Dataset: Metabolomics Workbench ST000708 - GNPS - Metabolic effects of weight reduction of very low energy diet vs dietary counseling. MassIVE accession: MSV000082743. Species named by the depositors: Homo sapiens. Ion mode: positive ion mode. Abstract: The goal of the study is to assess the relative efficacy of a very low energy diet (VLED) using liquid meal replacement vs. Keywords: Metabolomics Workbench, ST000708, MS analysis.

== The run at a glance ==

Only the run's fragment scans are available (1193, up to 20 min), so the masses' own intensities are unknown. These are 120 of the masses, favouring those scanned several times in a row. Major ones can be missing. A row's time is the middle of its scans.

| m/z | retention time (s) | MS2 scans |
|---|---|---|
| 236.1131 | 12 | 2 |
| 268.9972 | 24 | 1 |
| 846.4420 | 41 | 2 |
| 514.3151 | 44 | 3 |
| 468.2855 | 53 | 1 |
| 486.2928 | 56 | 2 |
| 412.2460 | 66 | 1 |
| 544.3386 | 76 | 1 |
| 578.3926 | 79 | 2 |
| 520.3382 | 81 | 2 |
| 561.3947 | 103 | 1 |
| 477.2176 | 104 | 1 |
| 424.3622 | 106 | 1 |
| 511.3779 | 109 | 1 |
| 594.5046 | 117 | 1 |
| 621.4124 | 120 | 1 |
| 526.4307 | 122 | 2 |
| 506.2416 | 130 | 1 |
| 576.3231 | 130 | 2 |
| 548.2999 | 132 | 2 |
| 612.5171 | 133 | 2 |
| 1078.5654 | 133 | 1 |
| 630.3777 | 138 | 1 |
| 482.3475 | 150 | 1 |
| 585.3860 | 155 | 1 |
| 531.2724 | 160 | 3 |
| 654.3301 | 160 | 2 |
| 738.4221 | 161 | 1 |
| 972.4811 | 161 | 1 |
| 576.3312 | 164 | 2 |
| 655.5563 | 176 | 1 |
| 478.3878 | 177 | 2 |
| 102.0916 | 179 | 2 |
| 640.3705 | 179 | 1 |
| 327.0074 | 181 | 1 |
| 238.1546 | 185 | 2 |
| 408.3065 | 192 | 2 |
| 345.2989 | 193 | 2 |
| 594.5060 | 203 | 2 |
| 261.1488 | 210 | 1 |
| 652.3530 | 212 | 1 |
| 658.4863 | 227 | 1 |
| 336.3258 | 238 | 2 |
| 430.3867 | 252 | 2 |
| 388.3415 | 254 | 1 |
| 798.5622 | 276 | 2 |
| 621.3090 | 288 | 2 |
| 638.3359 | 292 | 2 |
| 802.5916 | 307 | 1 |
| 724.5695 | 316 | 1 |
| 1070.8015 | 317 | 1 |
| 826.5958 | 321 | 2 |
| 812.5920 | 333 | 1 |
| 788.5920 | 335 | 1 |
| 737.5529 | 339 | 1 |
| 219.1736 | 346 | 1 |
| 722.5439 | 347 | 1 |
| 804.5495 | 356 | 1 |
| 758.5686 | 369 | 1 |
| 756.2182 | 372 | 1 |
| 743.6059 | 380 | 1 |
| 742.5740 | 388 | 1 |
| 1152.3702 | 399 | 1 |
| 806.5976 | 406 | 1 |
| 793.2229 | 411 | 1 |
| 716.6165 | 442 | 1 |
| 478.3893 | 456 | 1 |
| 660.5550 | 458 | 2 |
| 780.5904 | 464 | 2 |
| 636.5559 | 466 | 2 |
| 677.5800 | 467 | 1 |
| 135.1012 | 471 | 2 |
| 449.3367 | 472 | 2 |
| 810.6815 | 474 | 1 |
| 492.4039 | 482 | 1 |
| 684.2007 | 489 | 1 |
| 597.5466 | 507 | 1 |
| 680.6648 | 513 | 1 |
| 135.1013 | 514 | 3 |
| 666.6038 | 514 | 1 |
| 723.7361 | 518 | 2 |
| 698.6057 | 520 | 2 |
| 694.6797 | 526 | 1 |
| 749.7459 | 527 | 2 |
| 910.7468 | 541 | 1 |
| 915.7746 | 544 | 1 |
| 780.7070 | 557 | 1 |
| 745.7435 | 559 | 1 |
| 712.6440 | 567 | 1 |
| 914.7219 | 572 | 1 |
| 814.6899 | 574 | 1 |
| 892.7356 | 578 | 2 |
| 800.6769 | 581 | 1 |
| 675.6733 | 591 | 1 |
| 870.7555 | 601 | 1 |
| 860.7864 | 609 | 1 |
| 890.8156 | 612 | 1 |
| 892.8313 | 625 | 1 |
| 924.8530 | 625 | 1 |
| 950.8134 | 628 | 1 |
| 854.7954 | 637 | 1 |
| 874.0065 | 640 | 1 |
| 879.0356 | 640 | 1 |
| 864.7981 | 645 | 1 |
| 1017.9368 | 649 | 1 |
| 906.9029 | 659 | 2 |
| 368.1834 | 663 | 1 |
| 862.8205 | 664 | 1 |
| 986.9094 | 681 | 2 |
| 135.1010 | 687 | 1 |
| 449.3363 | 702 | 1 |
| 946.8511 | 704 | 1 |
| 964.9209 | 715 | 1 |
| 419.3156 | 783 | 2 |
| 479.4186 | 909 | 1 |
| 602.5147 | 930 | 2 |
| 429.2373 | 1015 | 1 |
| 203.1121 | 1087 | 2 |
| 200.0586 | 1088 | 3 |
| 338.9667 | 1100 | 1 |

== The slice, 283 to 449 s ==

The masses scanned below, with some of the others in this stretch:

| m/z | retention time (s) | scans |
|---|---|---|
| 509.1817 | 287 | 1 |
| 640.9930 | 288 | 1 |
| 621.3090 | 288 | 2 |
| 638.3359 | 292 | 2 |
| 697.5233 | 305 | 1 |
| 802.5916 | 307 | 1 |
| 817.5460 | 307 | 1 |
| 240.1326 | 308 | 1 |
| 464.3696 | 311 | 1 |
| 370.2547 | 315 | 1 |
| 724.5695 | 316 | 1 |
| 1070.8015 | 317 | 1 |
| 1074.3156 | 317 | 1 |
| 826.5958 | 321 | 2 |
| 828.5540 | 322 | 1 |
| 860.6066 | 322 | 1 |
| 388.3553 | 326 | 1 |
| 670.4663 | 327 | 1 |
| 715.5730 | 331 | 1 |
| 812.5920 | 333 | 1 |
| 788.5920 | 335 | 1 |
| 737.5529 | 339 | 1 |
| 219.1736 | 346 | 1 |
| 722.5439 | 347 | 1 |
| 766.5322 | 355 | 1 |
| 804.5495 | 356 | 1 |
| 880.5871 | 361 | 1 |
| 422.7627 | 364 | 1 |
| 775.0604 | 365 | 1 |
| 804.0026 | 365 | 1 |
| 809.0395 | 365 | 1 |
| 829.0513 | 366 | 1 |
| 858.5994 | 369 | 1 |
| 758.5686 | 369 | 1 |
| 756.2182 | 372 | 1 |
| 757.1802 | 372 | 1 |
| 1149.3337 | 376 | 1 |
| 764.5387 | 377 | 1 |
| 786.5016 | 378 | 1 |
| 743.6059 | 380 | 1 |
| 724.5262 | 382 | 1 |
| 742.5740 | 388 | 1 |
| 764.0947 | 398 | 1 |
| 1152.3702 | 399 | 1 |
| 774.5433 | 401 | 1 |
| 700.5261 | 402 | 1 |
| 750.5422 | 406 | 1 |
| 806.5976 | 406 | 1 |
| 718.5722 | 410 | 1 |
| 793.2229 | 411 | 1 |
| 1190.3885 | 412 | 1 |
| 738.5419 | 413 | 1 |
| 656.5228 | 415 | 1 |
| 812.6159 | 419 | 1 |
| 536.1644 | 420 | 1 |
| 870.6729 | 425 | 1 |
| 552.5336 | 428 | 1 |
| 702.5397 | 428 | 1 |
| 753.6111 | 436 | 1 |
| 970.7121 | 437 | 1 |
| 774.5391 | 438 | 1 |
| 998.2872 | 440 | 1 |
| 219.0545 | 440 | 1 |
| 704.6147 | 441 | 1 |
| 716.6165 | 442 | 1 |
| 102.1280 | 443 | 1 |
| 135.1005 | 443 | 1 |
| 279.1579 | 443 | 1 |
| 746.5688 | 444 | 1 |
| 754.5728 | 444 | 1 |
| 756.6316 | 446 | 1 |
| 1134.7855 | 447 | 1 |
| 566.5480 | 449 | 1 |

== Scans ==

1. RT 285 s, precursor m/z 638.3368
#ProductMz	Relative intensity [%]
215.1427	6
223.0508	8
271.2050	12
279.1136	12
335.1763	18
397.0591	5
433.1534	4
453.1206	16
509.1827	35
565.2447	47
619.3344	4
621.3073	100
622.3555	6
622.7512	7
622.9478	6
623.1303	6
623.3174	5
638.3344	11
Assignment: Best ion formula, uncertain: C33H54NO7P2+.
Fragment ions:
  215.1427 C15H19O+
  223.0508 C11H12O3P+
  271.2050 C19H27O+
  279.1136 C15H20O3P+
  397.0591 C17H19O7P2+
  453.1206 C21H27O7P2+
  509.1827 C25H35O7P2+
  565.2447 C29H43O7P2+
  621.3073 C33H51O7P2+
  638.3344 C33H54NO7P2+ precursor
Structure candidates for C33H50O7P2 [M+NH4]+, most likely first:
  CC(C)(C)c1ccc(OP2OCC3(CO2)COP(=O)(Oc2ccc(C(C)(C)C)cc2C(C)(C)C)OC3)c(C(C)(C)C)c1: 39%
  not listed: 61%

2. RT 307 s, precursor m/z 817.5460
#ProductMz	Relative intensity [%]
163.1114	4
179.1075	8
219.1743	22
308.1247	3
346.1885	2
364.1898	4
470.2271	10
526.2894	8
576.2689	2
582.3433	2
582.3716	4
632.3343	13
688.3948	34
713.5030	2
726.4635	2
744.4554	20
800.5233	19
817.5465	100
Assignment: Best ion formula, uncertain: C48H73N4O7+. A better scan would help confirm this.
Fragment ions:
  163.1114 C11H15O+
  179.1075 C11H15O2+
  219.1743 C15H23O+
  308.1247 C14H18N3O5+
  364.1898 C23H26NO3+
  470.2271 C25H32N3O6+
  526.2894 C29H40N3O6+
  576.2689 C32H38N3O7+
  582.3433 C34H48NO7+
  582.3716 C37H48N3O3+
  632.3343 C36H46N3O7+
  688.3948 C40H54N3O7+
  713.5030 C44H65N4O4+
  744.4554 C44H62N3O7+
  800.5233 C48H70N3O7+
  817.5465 C48H73N4O7+ precursor

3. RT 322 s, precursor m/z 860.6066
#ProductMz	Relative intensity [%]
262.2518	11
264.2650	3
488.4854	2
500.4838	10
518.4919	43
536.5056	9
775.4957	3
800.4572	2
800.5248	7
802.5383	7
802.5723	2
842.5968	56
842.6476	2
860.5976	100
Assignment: Tentative: Hex2Cer 18:2;O2/16:0 (C46H85NO13, [M+H]+).
Fragment ions:
  262.2518 C18H32N+
  500.4838 C34H62NO+
  518.4919 C34H64NO2+
  842.5968 C46H84NO12+

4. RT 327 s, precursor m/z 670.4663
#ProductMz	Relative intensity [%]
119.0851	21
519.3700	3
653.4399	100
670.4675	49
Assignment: Best ion formula, uncertain: C40H64NO7+.
Fragment ions:
  119.0851 C9H11+
  653.4399 C40H61O7+
  670.4675 C40H64NO7+ precursor

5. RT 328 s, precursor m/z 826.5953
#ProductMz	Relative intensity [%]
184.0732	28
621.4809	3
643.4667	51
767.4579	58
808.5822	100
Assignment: A weak lead: PC 38:4;O, C46H84NO9P, [M+H]+. A better scan would help confirm this.
Fragment ions:
  184.0732 C5H15NO4P+
  643.4667 C36H68O7P+
  808.5822 C46H83NO8P+

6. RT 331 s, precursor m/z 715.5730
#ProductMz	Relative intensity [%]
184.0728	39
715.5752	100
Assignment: sphingomyelin; SM 35:2;O2; C40H79N2O6P; [M+H]+.
Fragment ions:
  184.0728 C5H15NO4P+
  715.5752 C40H80N2O6P+ precursor

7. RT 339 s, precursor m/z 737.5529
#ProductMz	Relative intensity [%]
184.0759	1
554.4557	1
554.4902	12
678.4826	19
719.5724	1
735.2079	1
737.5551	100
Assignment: Likely formula C40H79N2O6P ([M+Na]+, ion C40H79N2NaO6P+).
Fragment ions:
  184.0759 C12H10NO+
  678.4826 C37H70NNaO6P+
  737.5551 C40H79N2NaO6P+ precursor

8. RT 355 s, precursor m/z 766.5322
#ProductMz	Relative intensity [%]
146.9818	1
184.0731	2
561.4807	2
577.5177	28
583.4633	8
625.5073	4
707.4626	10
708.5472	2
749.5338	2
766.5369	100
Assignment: Composition C41H78NNaO8P+; not identified further. Likely class: Glycerophospholipids.
Fragment ions:
  707.4626 C38H69NaO8P+
  766.5369 C41H78NNaO8P+ precursor

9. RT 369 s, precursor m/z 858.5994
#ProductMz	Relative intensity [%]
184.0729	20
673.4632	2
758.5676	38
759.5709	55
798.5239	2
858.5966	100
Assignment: Likely formula C50H84NO8P ([M+H]+, ion C50H85NO8P+). Likely class: Glycerophospholipids.
Fragment ions:
  184.0729 C5H15NO4P+
  858.5966 C50H85NO8P+ precursor

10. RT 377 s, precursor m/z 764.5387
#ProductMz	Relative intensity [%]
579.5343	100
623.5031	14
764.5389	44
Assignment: [M+H]+ of PS 34:0, C40H78NO10P (rule-based lipid annotation).
Fragment ions:
  579.5343 C37H71O4+
  764.5389 C40H79NO10P+ precursor

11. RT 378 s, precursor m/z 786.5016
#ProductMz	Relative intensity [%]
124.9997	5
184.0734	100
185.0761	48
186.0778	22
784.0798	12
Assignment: Composition C43H74NNaO8P+; not identified further. Likely class: Glycerophospholipids. This ion alone may not settle the call.

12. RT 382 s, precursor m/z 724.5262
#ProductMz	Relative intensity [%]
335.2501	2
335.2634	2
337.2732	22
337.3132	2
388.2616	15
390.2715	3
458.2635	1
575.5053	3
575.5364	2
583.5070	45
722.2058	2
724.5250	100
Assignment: Likely formula C41H74NO7P ([M+H]+, ion C41H75NO7P+). Likely class: Glycerophospholipids. A better scan would help confirm this.
Fragment ions:
  337.2732 C21H37O3+
  575.5053 C37H67O4+
  583.5070 C39H67O3+
  724.5250 C41H75NO7P+ precursor

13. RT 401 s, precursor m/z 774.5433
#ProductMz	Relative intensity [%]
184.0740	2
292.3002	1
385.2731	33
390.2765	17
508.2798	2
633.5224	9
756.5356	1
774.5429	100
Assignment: Composition C45H77NO7P+; not identified further.
Fragment ions:
  184.0740 C5H15NO4P+
  390.2765 C20H41NO4P+
  508.2798 C27H43NO6P+
  774.5429 C45H77NO7P+ precursor

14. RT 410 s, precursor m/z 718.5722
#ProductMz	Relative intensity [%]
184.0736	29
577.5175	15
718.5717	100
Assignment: Likely formula C40H80NO7P ([M+H]+, ion C40H81NO7P+). Likely class: Glycerophospholipids.
Fragment ions:
  184.0736 C5H15NO4P+
  577.5175 C37H69O4+
  718.5717 C40H81NO7P+ precursor

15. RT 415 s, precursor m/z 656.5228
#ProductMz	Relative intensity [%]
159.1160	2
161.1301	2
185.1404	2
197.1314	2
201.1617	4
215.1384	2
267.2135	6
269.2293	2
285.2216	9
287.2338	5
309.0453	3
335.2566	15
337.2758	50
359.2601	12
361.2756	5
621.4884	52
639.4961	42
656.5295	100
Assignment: Level 4: C41H70NO5+.
Fragment ions:
  159.1160 C12H15+
  285.2216 C20H29O+
  335.2566 C21H35O3+
  337.2758 C24H35N+•
  359.2601 C26H33N+•
  621.4884 C41H65O4+
  639.4961 C41H67O5+
  656.5295 C41H70NO5+ precursor

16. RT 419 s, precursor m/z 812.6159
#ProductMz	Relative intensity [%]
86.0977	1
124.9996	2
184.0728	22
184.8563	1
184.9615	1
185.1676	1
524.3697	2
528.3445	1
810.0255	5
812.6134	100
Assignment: Fragments are those of a phosphatidylcholine. Mass fits PC 38:3, C46H86NO8P, as [M+H]+.
Fragment ions:
  124.9996 C2H6O4P+
  184.0728 C5H15NO4P+
  524.3697 C26H55NO7P+
  812.6134 C46H87NO8P+ precursor

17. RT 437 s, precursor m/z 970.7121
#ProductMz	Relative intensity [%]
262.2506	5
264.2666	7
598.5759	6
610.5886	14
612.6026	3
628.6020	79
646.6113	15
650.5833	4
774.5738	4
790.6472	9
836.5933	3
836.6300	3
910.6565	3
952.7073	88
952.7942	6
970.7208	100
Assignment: A weak lead: Hex2Cer 42:3;O2, C54H99NO13, [M+H]+.
Fragment ions:
  598.5759 C37H76NO4+
  628.6020 C42H78NO2+
  646.6113 C42H80NO3+
  774.5738 C42H80NO11+
  790.6472 C52H86O5+•
  952.7073 C54H98NO12+
  970.7208 C54H100NO13+ precursor

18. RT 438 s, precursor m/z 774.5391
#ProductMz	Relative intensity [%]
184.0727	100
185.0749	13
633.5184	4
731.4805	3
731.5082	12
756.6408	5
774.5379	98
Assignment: Best ion formula, uncertain: C43H78NNaO7P+. Likely class: Glycerophospholipids. A better scan would help confirm this.

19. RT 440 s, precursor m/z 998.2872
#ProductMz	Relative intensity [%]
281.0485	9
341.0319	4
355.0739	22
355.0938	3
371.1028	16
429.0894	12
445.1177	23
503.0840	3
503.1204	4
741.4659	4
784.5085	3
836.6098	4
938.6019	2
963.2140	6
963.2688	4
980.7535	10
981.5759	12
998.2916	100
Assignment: Likely siloxane background ion.

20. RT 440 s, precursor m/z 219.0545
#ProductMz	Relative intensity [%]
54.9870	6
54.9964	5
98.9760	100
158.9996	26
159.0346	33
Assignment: Likely metal adduct ion.

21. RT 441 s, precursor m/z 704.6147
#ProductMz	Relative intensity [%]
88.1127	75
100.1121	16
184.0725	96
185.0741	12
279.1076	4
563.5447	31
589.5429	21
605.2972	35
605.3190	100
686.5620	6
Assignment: By mass alone: 100.1121 C6H14N+, 88.1127 C5H14N+. No formula scored well. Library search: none.

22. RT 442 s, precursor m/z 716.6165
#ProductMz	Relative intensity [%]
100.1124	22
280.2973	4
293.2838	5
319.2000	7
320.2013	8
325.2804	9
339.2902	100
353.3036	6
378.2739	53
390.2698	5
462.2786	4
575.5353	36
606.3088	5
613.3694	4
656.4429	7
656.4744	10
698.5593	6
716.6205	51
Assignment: Best ion formula, uncertain: C45H82NO5+. A better scan would help confirm this.
Fragment ions:
  293.2838 C20H37O+
  320.2013 C22H26NO+
  339.2902 C21H39O3+
  353.3036 C22H41O3+
  716.6205 C45H82NO5+ precursor

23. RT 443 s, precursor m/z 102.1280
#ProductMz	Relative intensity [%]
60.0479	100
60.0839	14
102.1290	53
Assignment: Best ion formula, uncertain: C6H16N+. Much of the strong signal is not assigned to this ion.

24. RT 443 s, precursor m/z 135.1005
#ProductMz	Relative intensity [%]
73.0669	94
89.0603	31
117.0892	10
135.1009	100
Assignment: Precursor loses H2O to 117.0892. By mass alone: 89.0603 C4H9O2+. Commonly read as 89.0603 (polyethylene glycol unit), though other structures fit. No formula scored well. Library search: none.

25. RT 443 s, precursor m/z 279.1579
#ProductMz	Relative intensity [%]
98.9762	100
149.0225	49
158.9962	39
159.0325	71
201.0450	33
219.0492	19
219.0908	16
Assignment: Likely calcium adduct ion: CaC10H27N2O4+.

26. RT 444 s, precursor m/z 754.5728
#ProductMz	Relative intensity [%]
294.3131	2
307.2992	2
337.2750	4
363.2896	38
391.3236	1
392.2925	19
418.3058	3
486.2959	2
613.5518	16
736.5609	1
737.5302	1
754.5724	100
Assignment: A weak lead: PE O-38:4, C43H80NO7P, [M+H]+.
Fragment ions:
  307.2992 C21H39O+
  337.2750 C21H37O3+
  363.2896 C23H39O3+
  392.2925 C20H43NO4P+
  418.3058 C22H45NO4P+
  486.2959 C25H45NO6P+
  754.5724 C43H81NO7P+ precursor

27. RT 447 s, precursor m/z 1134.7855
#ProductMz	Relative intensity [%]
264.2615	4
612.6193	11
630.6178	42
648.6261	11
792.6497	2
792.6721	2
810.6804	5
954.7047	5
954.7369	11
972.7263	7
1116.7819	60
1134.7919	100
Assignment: Likely formula C60H111NO18 ([M+H]+, ion C60H112NO18+). Likely class: Sphingolipids.
Fragment ions:
  630.6178 C42H80NO2+
  648.6261 C42H82NO3+
  810.6804 C48H92NO8+
  954.7369 C58H100NO9+
  972.7263 C58H100O11+•
  1116.7819 C60H110NO17+
  1134.7919 C60H112NO18+ precursor
Structure candidates for C60H111NO18 [M+H]+, most likely first:
  CCCCCCCCCC=CCCC=CC(O)C(COC1OC(CO)C(OC2OC(CO)C(OC3OC(CO)C(O)C(O)C3O)C(O)C2O)C(O)C1O)NC(=O)CCCCCCCCCCCCCCCCCCCCCCC: 13%
  CCCCCCCCCCCCCCCCCCCCCCCCCCCCCC=CCCC=CC(O)C(COC1OC(CO)C(OC2OC(CO)C(OC3OC(CO)C(O)C(O)C3O)C(O)C2O)C(O)C1O)NC(=O)CCC: 9%
  CCCC=CCCC=CC(O)C(COC1OC(CO)C(OC2OC(CO)C(OC3OC(CO)C(O)C(O)C3O)C(O)C2O)C(O)C1O)NC(=O)CCCCCCCCCCCCCCCCCCCCCCCCCCCCC: 5%
  iGb3Cer d18:1/24:1, CCCCCCCCC=CCCCCCCCCCCCCCC(=O)NC(COC1OC(CO)C(OC2OC(CO)C(O)C(OC3OC(CO)C(O)C(O)C3O)C2O)C(O)C1O)C(O)C=CCCCCCCCCCCCCC: 4%
  CCCCCCCCCCCCCCCCCCCCCCCCCCCCC=CCCC=CC(O)C(COC1OC(CO)C(OC2OC(CO)C(OC3OC(CO)C(O)C(O)C3O)C(O)C2O)C(O)C1O)NC(=O)CCCC: 4%
  not listed: 65%

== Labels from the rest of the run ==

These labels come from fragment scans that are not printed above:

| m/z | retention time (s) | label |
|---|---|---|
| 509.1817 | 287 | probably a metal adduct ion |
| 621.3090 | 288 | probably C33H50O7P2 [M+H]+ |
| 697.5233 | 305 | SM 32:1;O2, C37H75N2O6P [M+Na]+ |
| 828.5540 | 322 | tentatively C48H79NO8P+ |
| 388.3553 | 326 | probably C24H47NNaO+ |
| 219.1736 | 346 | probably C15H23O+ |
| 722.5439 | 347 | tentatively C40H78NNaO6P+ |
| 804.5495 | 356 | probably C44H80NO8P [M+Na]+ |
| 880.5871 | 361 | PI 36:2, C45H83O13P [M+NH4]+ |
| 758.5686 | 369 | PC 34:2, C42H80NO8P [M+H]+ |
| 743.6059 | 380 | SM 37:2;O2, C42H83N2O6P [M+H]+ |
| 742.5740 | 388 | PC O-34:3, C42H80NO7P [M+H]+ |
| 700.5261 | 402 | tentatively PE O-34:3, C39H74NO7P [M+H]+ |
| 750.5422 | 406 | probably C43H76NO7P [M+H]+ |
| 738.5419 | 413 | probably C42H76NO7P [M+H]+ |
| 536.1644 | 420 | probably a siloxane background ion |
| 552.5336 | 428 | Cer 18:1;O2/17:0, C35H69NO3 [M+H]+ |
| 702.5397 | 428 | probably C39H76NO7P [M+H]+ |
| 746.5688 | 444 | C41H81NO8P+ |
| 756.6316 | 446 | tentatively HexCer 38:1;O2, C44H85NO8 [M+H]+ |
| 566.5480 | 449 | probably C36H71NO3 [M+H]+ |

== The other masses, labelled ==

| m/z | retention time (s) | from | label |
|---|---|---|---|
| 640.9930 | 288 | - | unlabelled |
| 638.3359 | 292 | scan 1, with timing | probably [M+NH4]+ of the molecule that gives 621.3090 (C33H50O7P2) |
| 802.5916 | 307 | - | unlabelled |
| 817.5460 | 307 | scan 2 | tentatively C48H73N4O7+ |
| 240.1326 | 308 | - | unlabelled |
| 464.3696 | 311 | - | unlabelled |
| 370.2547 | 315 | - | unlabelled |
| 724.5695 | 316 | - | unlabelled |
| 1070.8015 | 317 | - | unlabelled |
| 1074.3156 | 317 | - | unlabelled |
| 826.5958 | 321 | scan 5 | tentatively PC 38:4;O, C46H84NO9P [M+H]+ |
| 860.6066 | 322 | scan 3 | tentatively Hex2Cer 18:2;O2/16:0 or an isomer, C46H85NO13 [M+H]+ |
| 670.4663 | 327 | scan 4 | tentatively C40H64NO7+ |
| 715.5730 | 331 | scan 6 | SM 35:2;O2, C40H79N2O6P [M+H]+ |
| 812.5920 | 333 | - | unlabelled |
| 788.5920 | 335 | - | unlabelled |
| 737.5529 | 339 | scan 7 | probably C40H79N2O6P [M+Na]+ |
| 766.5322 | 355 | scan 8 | C41H78NNaO8P+ |
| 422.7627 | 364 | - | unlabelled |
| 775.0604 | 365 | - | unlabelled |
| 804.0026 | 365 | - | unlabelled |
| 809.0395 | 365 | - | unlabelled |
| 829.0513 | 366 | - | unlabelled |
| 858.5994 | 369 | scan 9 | probably C50H84NO8P [M+H]+ |
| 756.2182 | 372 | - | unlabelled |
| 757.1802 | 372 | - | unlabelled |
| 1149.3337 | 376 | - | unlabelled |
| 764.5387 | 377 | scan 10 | PS 34:0, C40H78NO10P [M+H]+ |
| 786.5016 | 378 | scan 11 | probably C43H74NNaO8P+ |
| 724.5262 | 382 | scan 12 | probably C41H74NO7P [M+H]+ |
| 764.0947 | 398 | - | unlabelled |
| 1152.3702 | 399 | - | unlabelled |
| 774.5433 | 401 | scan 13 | C45H77NO7P+ |
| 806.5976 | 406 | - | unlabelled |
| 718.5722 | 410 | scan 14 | probably C40H80NO7P [M+H]+ |
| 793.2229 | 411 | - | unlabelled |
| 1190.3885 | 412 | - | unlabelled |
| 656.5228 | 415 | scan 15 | C41H70NO5+ |
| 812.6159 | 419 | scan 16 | PC 38:3, C46H86NO8P [M+H]+ |
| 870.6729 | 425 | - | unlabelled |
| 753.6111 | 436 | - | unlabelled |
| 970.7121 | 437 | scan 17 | tentatively Hex2Cer 42:3;O2, C54H99NO13 [M+H]+ |
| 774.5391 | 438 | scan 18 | tentatively C43H78NNaO7P+ |
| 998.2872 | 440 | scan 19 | probably a siloxane background ion |
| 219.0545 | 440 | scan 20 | probably a metal adduct ion |
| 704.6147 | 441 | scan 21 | unlabelled |
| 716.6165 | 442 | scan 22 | tentatively C45H82NO5+ |
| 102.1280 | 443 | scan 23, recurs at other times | tentatively C6H16N+ (the spectrum may be mixed) (perhaps background, or a peak's tail) |
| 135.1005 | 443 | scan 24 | unlabelled |
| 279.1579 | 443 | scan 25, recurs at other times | probably a calcium adduct ion (perhaps background, or a peak's tail) |
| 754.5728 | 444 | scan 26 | tentatively PE O-38:4, C43H80NO7P [M+H]+ |
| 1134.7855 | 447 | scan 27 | probably C60H111NO18 [M+H]+ |

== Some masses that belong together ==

- At 288 s, 2 masses probably come from one molecule, C33H50O7P2: 621.3090 [M+H]+ and 638.3359 [M+NH4]+.